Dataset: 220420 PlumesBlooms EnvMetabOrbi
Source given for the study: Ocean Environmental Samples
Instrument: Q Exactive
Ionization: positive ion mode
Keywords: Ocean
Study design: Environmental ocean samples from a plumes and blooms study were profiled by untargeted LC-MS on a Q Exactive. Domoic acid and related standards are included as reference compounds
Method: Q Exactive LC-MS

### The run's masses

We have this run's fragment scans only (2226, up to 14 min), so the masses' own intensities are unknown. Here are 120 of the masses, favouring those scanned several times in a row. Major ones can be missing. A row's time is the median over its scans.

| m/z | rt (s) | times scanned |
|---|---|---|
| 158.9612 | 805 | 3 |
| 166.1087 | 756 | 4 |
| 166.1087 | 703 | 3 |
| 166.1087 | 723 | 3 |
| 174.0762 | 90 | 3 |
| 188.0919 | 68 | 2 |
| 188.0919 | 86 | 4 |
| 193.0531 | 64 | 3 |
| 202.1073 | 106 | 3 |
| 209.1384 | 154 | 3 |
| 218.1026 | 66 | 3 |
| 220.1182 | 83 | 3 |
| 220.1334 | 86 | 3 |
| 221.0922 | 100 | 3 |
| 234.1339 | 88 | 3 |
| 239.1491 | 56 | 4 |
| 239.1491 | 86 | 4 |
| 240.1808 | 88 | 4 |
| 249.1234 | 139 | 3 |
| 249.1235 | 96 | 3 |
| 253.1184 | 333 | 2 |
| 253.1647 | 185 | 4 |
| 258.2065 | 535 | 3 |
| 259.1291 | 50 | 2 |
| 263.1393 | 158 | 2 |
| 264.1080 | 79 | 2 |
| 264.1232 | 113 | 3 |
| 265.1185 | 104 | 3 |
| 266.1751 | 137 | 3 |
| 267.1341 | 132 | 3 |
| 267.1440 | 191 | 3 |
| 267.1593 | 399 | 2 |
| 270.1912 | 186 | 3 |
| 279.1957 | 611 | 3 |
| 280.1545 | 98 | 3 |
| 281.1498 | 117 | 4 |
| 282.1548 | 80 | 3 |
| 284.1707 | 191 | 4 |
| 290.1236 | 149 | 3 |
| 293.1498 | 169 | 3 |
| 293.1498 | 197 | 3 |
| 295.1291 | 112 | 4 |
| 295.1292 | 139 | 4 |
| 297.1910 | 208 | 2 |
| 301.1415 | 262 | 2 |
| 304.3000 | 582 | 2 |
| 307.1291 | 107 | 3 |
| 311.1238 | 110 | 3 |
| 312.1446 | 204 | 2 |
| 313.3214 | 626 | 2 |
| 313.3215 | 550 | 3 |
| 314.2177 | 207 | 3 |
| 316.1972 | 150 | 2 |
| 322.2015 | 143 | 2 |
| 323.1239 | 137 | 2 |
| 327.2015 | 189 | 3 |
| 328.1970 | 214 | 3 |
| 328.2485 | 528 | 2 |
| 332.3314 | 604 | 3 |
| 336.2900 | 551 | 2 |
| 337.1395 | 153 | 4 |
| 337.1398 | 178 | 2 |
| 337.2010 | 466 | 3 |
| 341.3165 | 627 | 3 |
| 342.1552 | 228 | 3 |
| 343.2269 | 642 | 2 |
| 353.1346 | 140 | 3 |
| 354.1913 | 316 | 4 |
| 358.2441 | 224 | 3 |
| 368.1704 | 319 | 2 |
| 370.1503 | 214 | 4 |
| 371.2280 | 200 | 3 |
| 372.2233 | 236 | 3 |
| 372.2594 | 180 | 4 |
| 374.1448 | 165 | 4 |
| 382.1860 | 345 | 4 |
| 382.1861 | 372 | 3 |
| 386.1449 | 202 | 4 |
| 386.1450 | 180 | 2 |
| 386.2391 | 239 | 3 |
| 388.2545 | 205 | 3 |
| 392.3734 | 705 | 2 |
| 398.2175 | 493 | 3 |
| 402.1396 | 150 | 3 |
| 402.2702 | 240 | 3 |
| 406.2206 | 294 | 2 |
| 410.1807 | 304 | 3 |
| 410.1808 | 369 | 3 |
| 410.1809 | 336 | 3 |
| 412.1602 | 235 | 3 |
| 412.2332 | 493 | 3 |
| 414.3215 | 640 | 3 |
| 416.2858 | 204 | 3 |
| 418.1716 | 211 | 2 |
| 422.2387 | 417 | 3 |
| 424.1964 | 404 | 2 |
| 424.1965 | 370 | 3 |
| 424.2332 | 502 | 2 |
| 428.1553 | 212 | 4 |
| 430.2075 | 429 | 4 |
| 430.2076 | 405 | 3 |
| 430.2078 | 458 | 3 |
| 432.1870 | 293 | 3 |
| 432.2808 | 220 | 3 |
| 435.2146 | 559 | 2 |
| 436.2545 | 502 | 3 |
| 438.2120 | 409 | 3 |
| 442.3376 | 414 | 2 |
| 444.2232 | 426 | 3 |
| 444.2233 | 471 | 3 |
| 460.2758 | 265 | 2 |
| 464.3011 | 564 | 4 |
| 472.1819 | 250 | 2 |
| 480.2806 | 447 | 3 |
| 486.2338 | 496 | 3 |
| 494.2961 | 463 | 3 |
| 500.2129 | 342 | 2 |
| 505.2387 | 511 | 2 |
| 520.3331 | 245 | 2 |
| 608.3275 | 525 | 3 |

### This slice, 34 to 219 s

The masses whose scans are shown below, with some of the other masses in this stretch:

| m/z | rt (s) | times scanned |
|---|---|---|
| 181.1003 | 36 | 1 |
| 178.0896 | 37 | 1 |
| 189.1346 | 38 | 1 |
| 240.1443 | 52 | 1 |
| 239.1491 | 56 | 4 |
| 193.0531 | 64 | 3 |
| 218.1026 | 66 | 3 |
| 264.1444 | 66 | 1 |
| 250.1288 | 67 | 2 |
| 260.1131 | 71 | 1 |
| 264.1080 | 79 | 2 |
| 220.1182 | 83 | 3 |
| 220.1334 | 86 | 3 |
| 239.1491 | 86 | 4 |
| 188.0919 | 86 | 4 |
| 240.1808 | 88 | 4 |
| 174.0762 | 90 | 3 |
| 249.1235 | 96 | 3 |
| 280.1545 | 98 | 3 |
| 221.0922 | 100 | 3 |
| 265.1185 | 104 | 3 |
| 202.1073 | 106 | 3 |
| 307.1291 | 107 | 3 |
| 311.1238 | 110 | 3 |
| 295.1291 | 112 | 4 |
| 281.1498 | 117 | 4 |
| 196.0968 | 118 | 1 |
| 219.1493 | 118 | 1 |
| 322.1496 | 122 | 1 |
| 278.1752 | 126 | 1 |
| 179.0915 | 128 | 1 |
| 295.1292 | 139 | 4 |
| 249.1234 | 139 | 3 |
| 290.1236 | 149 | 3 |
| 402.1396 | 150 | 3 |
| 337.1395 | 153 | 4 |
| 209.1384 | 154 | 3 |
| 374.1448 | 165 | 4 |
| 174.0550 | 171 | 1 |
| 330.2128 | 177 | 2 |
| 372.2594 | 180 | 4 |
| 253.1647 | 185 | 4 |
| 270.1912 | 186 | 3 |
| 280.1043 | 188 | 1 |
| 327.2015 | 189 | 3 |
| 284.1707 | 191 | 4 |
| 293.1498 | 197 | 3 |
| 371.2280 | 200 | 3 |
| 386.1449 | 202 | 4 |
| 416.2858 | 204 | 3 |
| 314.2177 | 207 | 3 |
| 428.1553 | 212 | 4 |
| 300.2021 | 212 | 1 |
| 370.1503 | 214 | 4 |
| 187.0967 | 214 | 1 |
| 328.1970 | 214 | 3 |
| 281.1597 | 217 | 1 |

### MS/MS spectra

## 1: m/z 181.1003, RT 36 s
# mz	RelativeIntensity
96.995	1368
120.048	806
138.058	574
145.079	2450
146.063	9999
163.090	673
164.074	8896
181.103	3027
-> C6H17N2O2S+; most likely C6H16N2O2S as [M+H]+. No structure assigned. Confidence 0.77.
Annotated peaks:
181.103 C6H17N2O2S+ precursor
164.074 C6H14NO2S+ (NH3 lost)
163.090 C6H15N2OS+ (H2O lost)
146.063 C6H12NOS+ (H2O + NH3 lost)
145.079 C6H13N2S+ (2 H2O lost)
138.058 C4H12NO2S+ (C2H5N lost)
120.048 C4H10NOS+ (C2H7NO lost)

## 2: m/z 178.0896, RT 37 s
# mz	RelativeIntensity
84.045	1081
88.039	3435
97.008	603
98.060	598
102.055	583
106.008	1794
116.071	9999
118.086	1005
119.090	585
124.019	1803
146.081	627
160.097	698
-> Composition C7H16NO2S+; not identified further. Confidence 0.99.
Possible structures for C7H16NO2S [M]+ (probability):
(3-amino-4-methoxy-4-oxobutyl)-dimethylsulfanium, COC(=O)C(N)CC[S+](C)C 31%
not listed 69%
Annotated peaks:
119.090 C6H15S+ (CHNO2 lost)
118.086 C5H12NO2+ (C2H4S lost)
116.071 C5H10NO2+ (C2H6S lost)
102.055 C4H8NO2+ (C3H8S lost)
98.060 C5H8NO+
88.039 C3H6NO2+ (C4H10S lost)
84.045 C4H6NO+

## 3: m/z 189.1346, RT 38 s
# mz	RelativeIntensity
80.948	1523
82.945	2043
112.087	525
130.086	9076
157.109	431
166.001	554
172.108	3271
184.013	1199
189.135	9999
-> C7H17N4O2+; most likely C7H16N4O2 as [M+H]+. No structure assigned. Confidence 0.93. Class: Carboxylic acids and derivatives.
Possible structures for C7H16N4O2 [M+H]+ (probability):
Arginine methyl ester, COC(=O)C(N)CCCN=C(N)N 28%
not listed 72%
Annotated peaks:
189.135 C7H17N4O2+ precursor
172.108 C7H14N3O2+ (NH3 lost)
157.109 C6H13N4O+ (CH4O lost)
130.086 C6H12NO2+ (CH5N3 lost)
112.087 C5H10N3+ (C2H7NO2 lost)

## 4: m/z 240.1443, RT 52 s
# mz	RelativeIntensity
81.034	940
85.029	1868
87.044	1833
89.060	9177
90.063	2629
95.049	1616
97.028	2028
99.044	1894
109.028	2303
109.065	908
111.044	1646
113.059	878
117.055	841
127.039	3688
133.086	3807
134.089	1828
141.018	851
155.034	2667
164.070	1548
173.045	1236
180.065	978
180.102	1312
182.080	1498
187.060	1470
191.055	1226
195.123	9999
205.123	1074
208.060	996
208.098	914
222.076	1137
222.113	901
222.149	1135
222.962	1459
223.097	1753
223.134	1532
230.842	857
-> Composition C9H22NO6+; not identified further. Confidence 0.96.
Annotated peaks:
195.123 C8H19O5+ (CH3NO lost)
133.086 C6H13O3+
127.039 C6H7O3+
117.055 C5H9O3+
113.059 C6H9O2+
111.044 C6H7O2+
109.065 C7H9O+
109.028 C6H5O2+
99.044 C5H7O2+
97.028 C5H5O2+
95.049 C6H7O+
89.060 C4H9O2+
87.044 C4H7O2+
85.029 C4H5O2+
81.034 C5H5O+

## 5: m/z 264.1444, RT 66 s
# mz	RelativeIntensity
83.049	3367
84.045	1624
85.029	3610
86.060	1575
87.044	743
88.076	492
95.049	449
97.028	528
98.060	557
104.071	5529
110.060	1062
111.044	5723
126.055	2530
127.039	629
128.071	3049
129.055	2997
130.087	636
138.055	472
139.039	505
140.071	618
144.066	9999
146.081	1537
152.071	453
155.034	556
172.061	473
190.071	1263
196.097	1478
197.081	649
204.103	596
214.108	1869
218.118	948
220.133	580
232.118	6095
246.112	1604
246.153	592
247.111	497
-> C11H22NO6+; most likely C11H21NO6 as [M+H]+. No structure assigned. Confidence 0.96. Class: Organooxygen compounds.
Annotated peaks:
232.118 C10H18NO5+ (CH4O lost)
214.108 C10H16NO4+
197.081 C10H13O4+
196.097 C10H14NO3+
190.071 C7H12NO5+ (C4H10O lost)
152.071 C8H10NO2+
146.081 C6H12NO3+
144.066 C6H10NO3+
140.071 C7H10NO2+
139.039 C7H7O3+
138.055 C7H8NO2+
130.087 C6H12NO2+
129.055 C6H9O3+
128.071 C6H10NO2+
127.039 C6H7O3+
126.055 C6H8NO2+
111.044 C6H7O2+
110.060 C6H8NO+
104.071 C4H10NO2+
98.060 C5H8NO+
97.028 C5H5O2+
95.049 C6H7O+
88.076 C4H10NO+
87.044 C4H7O2+
86.060 C4H8NO+
85.029 C4H5O2+
84.045 C4H6NO+
83.049 C5H7O+

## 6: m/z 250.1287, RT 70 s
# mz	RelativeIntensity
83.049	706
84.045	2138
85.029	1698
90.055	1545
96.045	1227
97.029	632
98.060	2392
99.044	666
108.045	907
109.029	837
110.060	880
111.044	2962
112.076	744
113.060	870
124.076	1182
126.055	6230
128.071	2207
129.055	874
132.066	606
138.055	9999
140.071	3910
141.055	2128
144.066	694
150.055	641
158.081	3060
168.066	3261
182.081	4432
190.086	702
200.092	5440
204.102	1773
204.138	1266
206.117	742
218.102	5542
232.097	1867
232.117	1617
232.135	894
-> C10H20NO6+; most likely C10H19NO6 as [M+H]+. No structure assigned. Confidence 0.92. Class: Organooxygen compounds.
Annotated peaks:
232.117 C10H18NO5+ (H2O lost)
218.102 C9H16NO5+ (CH4O lost)
200.092 C9H14NO4+
182.081 C9H12NO3+
168.066 C8H10NO3+
158.081 C7H12NO3+ (C3H8O3 lost)
150.055 C8H8NO2+
144.066 C6H10NO3+
141.055 C7H9O3+
140.071 C7H10NO2+
138.055 C7H8NO2+
132.066 C5H10NO3+
129.055 C6H9O3+
128.071 C6H10NO2+
126.055 C6H8NO2+
124.076 C7H10NO+
113.060 C6H9O2+
112.076 C6H10NO+
111.044 C6H7O2+
110.060 C6H8NO+
109.029 C6H5O2+
108.045 C6H6NO+
99.044 C5H7O2+
98.060 C5H8NO+
97.029 C5H5O2+
96.045 C5H6NO+
90.055 C3H8NO2+
85.029 C4H5O2+
84.045 C4H6NO+
83.049 C5H7O+

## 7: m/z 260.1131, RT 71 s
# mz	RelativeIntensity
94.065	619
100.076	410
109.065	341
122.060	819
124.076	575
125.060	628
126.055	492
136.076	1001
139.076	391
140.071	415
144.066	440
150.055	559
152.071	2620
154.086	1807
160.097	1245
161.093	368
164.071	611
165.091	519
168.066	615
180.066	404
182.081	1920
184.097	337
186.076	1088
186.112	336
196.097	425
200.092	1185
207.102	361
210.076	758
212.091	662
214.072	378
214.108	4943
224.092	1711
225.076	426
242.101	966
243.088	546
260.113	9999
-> C11H18NO6+; most likely C11H17NO6 as [M+H]+. No structure assigned. Confidence 0.95. Class: Carboxylic acids and derivatives.
Annotated peaks:
260.113 C11H18NO6+ precursor
243.088 C11H15O6+ (NH3 lost)
225.076 C11H13O5+ (H2O + NH3 lost)
224.092 C11H14NO4+ (2 H2O lost)
214.108 C10H16NO4+ (CH2O2 lost)
214.072 C9H12NO5+ (C2H6O lost)
210.076 C10H12NO4+
200.092 C9H14NO4+ (C2H4O2 lost)
196.097 C10H14NO3+ (CH2O2 + H2O lost)
186.112 C9H16NO3+ (C2H2O3 lost)
186.076 C8H12NO4+ (C3H6O2 lost)
184.097 C9H14NO3+ (C2H4O3 lost)
182.081 C9H12NO3+ (C2H6O3 lost)
180.066 C9H10NO3+
168.066 C8H10NO3+ (C3H8O3 lost)
165.091 C10H13O2+ (CH5NO4 lost)
164.071 C9H10NO2+
160.097 C7H14NO3+
154.086 C8H12NO2+
152.071 C8H10NO2+
150.055 C8H8NO2+
144.066 C6H10NO3+
140.071 C7H10NO2+
139.076 C8H11O2+
136.076 C8H10NO+
126.055 C6H8NO2+
125.060 C7H9O2+
124.076 C7H10NO+
122.060 C7H8NO+
109.065 C7H9O+
100.076 C5H10NO+
94.065 C6H8N+

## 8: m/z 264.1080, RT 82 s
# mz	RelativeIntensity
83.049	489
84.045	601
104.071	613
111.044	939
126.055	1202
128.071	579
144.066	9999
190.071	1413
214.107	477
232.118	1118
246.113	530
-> C10H18NO7+; most likely C10H17NO7 as [M+H]+. No structure assigned. Confidence 0.73.
Possible structures for C10H17NO7 [M+H]+ (probability):
CC(O)C(NC(CCCC(=O)O)C(=O)O)C(=O)O 9%
2-acetamido-5-(2,3-dihydroxypropoxy)-5-oxopentanoic acid, CC(=O)NC(CCC(=O)OCC(O)CO)C(=O)O 8%
not listed 83%
Annotated peaks:
190.071 C7H12NO5+ (C3H6O2 lost)
144.066 C6H10NO3+
128.071 C6H10NO2+
126.055 C6H8NO2+
111.044 C6H7O2+
104.071 C4H10NO2+
84.045 C4H6NO+
83.049 C5H7O+

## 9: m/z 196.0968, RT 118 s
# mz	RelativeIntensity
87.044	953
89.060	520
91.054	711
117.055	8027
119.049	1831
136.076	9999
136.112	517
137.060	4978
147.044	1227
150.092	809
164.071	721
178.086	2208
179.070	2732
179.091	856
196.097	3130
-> Composition C10H14NO3+; not identified further. Confidence 1.00.
Annotated peaks:
196.097 C10H14NO3+ precursor
179.070 C10H11O3+ (NH3 lost)
178.086 C10H12NO2+ (H2O lost)
164.071 C9H10NO2+ (CH4O lost)
150.092 C9H12NO+ (CH2O2 lost)
147.044 C9H7O2+
137.060 C8H9O2+ (C2H5NO lost)
136.076 C8H10NO+ (C2H4O2 lost)
119.049 C8H7O+ (C2H7NO2 lost)
117.055 C5H9O3+ (C5H5N lost)
91.054 C7H7+
89.060 C4H9O2+
87.044 C4H7O2+

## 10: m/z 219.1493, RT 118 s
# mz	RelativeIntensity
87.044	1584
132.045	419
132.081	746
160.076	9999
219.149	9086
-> Composition C13H19N2O+; not identified further. Confidence 1.00. Class: Indoles and derivatives.
Possible structures (probability):
Cinobufotenine, C[N+](C)(C)CCc1c[nH]c2ccc(O)cc12 as [M]+ 18%
N-despropyl ropinirole, CCCNCCc1cccc2c1CC(=O)N2 as [M+H]+ 3%
not listed 79%
Annotated peaks:
219.149 C13H19N2O+ precursor
160.076 C10H10NO+ (C3H9N lost)
132.081 C9H10N+ (C4H9NO lost)
132.045 C8H6NO+ (C5H13N lost)

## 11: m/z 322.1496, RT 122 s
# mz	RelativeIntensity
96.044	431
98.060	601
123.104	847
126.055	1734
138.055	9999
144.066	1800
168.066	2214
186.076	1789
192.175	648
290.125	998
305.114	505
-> C13H24NO8+; most likely C13H23NO8 as [M+H]+. No structure assigned. Confidence 0.96. Class: Organooxygen compounds.
Annotated peaks:
290.125 C12H20NO7+ (CH4O lost)
186.076 C8H12NO4+
168.066 C8H10NO3+
144.066 C6H10NO3+
138.055 C7H8NO2+
126.055 C6H8NO2+
98.060 C5H8NO+
96.044 C5H6NO+

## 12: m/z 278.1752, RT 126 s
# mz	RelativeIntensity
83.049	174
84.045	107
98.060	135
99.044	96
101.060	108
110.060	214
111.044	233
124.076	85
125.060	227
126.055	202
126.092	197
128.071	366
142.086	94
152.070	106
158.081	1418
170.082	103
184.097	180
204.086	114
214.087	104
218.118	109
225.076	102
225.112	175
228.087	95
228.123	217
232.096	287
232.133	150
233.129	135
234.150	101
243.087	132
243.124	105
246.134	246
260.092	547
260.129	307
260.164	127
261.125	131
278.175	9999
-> Composition C16H24NO3+; not identified further. Confidence 0.98.
Annotated peaks:
278.175 C16H24NO3+ precursor
234.150 C14H20NO2+ (C2H4O lost)
232.133 C14H18NO2+ (C2H6O lost)
218.118 C13H16NO2+ (C3H8O lost)
184.097 C9H14NO3+ (C7H10 lost)
170.082 C8H12NO3+
158.081 C7H12NO3+
152.070 C8H10NO2+
142.086 C7H12NO2+
128.071 C6H10NO2+
126.092 C7H12NO+
126.055 C6H8NO2+
125.060 C7H9O2+
124.076 C7H10NO+
111.044 C6H7O2+
110.060 C6H8NO+
101.060 C5H9O2+
99.044 C5H7O2+
98.060 C5H8NO+
84.045 C4H6NO+
83.049 C5H7O+

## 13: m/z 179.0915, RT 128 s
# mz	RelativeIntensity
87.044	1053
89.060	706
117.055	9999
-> C7H15O5+; most likely C7H14O5 as [M+H]+. No structure assigned. Confidence 1.00.
Possible structures for C7H14O5 [M+H]+ (probability):
2-(2-hydroxyethoxy)ethyl 2-methoxyacetate, COCC(=O)OCCOCCO 17%
not listed 83%
Annotated peaks:
117.055 C5H9O3+ (C2H6O2 lost)
89.060 C4H9O2+ (C3H6O3 lost)
87.044 C4H7O2+ (C3H8O3 lost)

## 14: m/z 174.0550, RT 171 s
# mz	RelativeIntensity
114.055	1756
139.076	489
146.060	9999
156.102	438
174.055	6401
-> C10H8NO2+; most likely C10H7NO2 as [M+H]+. No structure assigned. Confidence 0.94.
Possible structures for C10H7NO2 [M+H]+ (probability):
2-quinolinecarboxylic acid, O=C(O)c1ccc2ccccc2n1 34%
not listed 66%
Annotated peaks:
174.055 C10H8NO2+ precursor
146.060 C9H8NO+ (CO lost)

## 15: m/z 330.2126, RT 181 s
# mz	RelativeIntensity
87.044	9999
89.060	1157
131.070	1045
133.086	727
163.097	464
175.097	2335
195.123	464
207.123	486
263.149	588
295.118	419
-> Composition C13H32NO8+; not identified further. This ion alone may not settle the call. Confidence 0.94.
Annotated peaks:
263.149 C12H23O6+
195.123 C8H19O5+
175.097 C8H15O4+
163.097 C7H15O4+
133.086 C6H13O3+
131.070 C6H11O3+
89.060 C4H9O2+
87.044 C4H7O2+

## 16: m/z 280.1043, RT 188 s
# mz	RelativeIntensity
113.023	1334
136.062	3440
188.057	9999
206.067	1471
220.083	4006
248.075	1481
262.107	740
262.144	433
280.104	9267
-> C11H14N5O4+; most likely C11H13N5O4 as [M+H]+. No structure assigned. Confidence 0.97. Class: Carboxylic acids and derivatives.
Possible structures for C11H13N5O4 [M+H]+ (probability):
COC(=O)CC(Nc1ncnc2nc[nH]c12)C(=O)OC (in silico) 17%
not listed 83%
Annotated peaks:
280.104 C11H14N5O4+ precursor
220.083 C9H10N5O2+ (C2H4O2 lost)
206.067 C8H8N5O2+ (C3H6O2 lost)
188.057 C8H6N5O+ (C3H8O3 lost)
136.062 C5H6N5+
113.023 C5H5O3+

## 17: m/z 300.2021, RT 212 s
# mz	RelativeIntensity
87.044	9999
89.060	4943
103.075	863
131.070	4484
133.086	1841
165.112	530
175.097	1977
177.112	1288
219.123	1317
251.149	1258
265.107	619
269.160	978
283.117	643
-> C12H30NO7+; most likely C12H26O7 as [M+NH4]+. No structure assigned. Confidence 0.98. Class: Organooxygen compounds.
Possible structures for C12H26O7 [M+NH4]+ (probability):
COC(COCCOCCOCCOCCO)OC 27%
not listed 73%
Annotated peaks:
269.160 C11H25O7+ (CH5N lost)
251.149 C11H23O6+
219.123 C10H19O5+
165.112 C7H17O4+
133.086 C6H13O3+
131.070 C6H11O3+
103.075 C5H11O2+
89.060 C4H9O2+
87.044 C4H7O2+

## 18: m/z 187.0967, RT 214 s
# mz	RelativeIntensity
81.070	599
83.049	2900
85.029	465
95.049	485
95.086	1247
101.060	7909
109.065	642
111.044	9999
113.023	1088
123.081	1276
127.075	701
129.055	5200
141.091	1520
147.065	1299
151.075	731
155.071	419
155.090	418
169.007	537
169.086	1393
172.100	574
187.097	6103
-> Composition C9H15O4+; not identified further. Confidence 0.99.
Annotated peaks:
187.097 C9H15O4+ precursor
169.086 C9H13O3+ (H2O lost)
155.071 C8H11O3+ (CH4O lost)
151.075 C9H11O2+ (2 H2O lost)
147.065 C6H11O4+ (C3H4 lost)
141.091 C8H13O2+ (CH2O2 lost)
129.055 C6H9O3+ (C3H6O lost)
127.075 C7H11O2+ (C2H4O2 lost)
123.081 C8H11O+ (CH2O2 + H2O lost)
113.023 C5H5O3+ (C4H10O lost)
111.044 C6H7O2+ (C3H8O2 lost)
109.065 C7H9O+ (C2H6O3 lost)
101.060 C5H9O2+ (C4H6O2 lost)
95.086 C7H11+ (C2H4O4 lost)
95.049 C6H7O+ (C3H8O3 lost)
85.029 C4H5O2+
83.049 C5H7O+
81.070 C6H9+

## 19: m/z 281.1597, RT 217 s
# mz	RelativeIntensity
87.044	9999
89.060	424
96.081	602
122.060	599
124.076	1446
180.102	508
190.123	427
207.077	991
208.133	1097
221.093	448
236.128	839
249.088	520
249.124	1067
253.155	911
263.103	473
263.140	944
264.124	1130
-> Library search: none. No confident formula. Fragments with one fitting formula: 124.076 C7H10NO+, 122.060 C7H8NO+, 96.081 C6H10N+, 87.044 C4H7O2+.

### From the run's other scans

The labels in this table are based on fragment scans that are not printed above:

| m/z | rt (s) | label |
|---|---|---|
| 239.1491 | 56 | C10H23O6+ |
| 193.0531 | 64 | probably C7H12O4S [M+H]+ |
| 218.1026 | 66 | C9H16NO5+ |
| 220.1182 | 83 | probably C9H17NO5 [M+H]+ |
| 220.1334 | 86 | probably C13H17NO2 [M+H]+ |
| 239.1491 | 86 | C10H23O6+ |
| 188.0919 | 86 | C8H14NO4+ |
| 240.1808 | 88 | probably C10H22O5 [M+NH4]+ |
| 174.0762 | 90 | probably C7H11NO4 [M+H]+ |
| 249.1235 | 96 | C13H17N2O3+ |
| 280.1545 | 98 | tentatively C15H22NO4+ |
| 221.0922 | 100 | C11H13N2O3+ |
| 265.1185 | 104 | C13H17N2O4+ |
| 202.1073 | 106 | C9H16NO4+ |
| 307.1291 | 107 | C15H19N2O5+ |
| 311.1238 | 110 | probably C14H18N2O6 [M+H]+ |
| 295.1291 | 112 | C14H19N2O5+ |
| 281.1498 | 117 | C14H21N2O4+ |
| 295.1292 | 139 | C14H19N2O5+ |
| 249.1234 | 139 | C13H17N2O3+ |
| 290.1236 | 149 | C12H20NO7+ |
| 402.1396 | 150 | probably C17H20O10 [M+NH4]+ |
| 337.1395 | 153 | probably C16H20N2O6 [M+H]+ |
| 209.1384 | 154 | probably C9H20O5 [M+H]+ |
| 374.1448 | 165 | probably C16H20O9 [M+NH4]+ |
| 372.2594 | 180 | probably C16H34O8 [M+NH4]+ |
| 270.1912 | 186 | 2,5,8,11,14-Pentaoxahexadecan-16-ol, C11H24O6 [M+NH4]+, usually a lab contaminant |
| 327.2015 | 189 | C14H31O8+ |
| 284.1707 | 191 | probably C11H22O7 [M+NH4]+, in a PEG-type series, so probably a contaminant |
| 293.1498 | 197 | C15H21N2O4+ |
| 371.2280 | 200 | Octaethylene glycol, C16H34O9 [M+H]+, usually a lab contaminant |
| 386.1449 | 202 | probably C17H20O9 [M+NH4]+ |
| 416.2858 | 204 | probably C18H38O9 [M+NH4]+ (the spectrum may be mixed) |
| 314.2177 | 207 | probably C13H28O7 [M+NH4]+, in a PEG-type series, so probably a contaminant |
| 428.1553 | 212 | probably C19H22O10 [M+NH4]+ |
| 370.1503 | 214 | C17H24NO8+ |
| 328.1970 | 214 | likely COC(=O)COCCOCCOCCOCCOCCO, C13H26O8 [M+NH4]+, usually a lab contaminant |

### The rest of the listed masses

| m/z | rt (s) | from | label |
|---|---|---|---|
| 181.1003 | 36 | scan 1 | probably C6H16N2O2S [M+H]+ |
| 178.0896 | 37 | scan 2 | C7H16NO2S+ |
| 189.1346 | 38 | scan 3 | probably C7H16N4O2 [M+H]+ |
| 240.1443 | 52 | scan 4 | C9H22NO6+ |
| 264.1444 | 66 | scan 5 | probably C11H21NO6 [M+H]+ |
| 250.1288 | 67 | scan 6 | probably C10H19NO6 [M+H]+ |
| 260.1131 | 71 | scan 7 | probably C11H17NO6 [M+H]+ |
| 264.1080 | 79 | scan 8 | probably C10H17NO7 [M+H]+ |
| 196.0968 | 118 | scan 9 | C10H14NO3+ |
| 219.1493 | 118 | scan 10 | C13H19N2O+ |
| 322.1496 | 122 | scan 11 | probably C13H23NO8 [M+H]+ |
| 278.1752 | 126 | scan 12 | C16H24NO3+ |
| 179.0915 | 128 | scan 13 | probably C7H14O5 [M+H]+ |
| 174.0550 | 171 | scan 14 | probably C10H7NO2 [M+H]+ |
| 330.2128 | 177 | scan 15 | probably C13H32NO8+ |
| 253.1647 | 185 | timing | probably [M+H]+ of the molecule that gives 270.1912 (2,5,8,11,14-Pentaoxahexadecan-16-ol), usually a lab contaminant |
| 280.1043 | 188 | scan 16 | probably C11H13N5O4 [M+H]+ |
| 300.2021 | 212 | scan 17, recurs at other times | probably C12H26O7 [M+NH4]+ (perhaps background, or a peak's tail) |
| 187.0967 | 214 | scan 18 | C9H15O4+ |
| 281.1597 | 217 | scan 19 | unknown |

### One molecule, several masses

- At 186 s, 2 masses probably come from one molecule, 2,5,8,11,14-Pentaoxahexadecan-16-ol (C11H24O6), usually a lab contaminant: 270.1912 [M+NH4]+ and 253.1647 [M+H]+.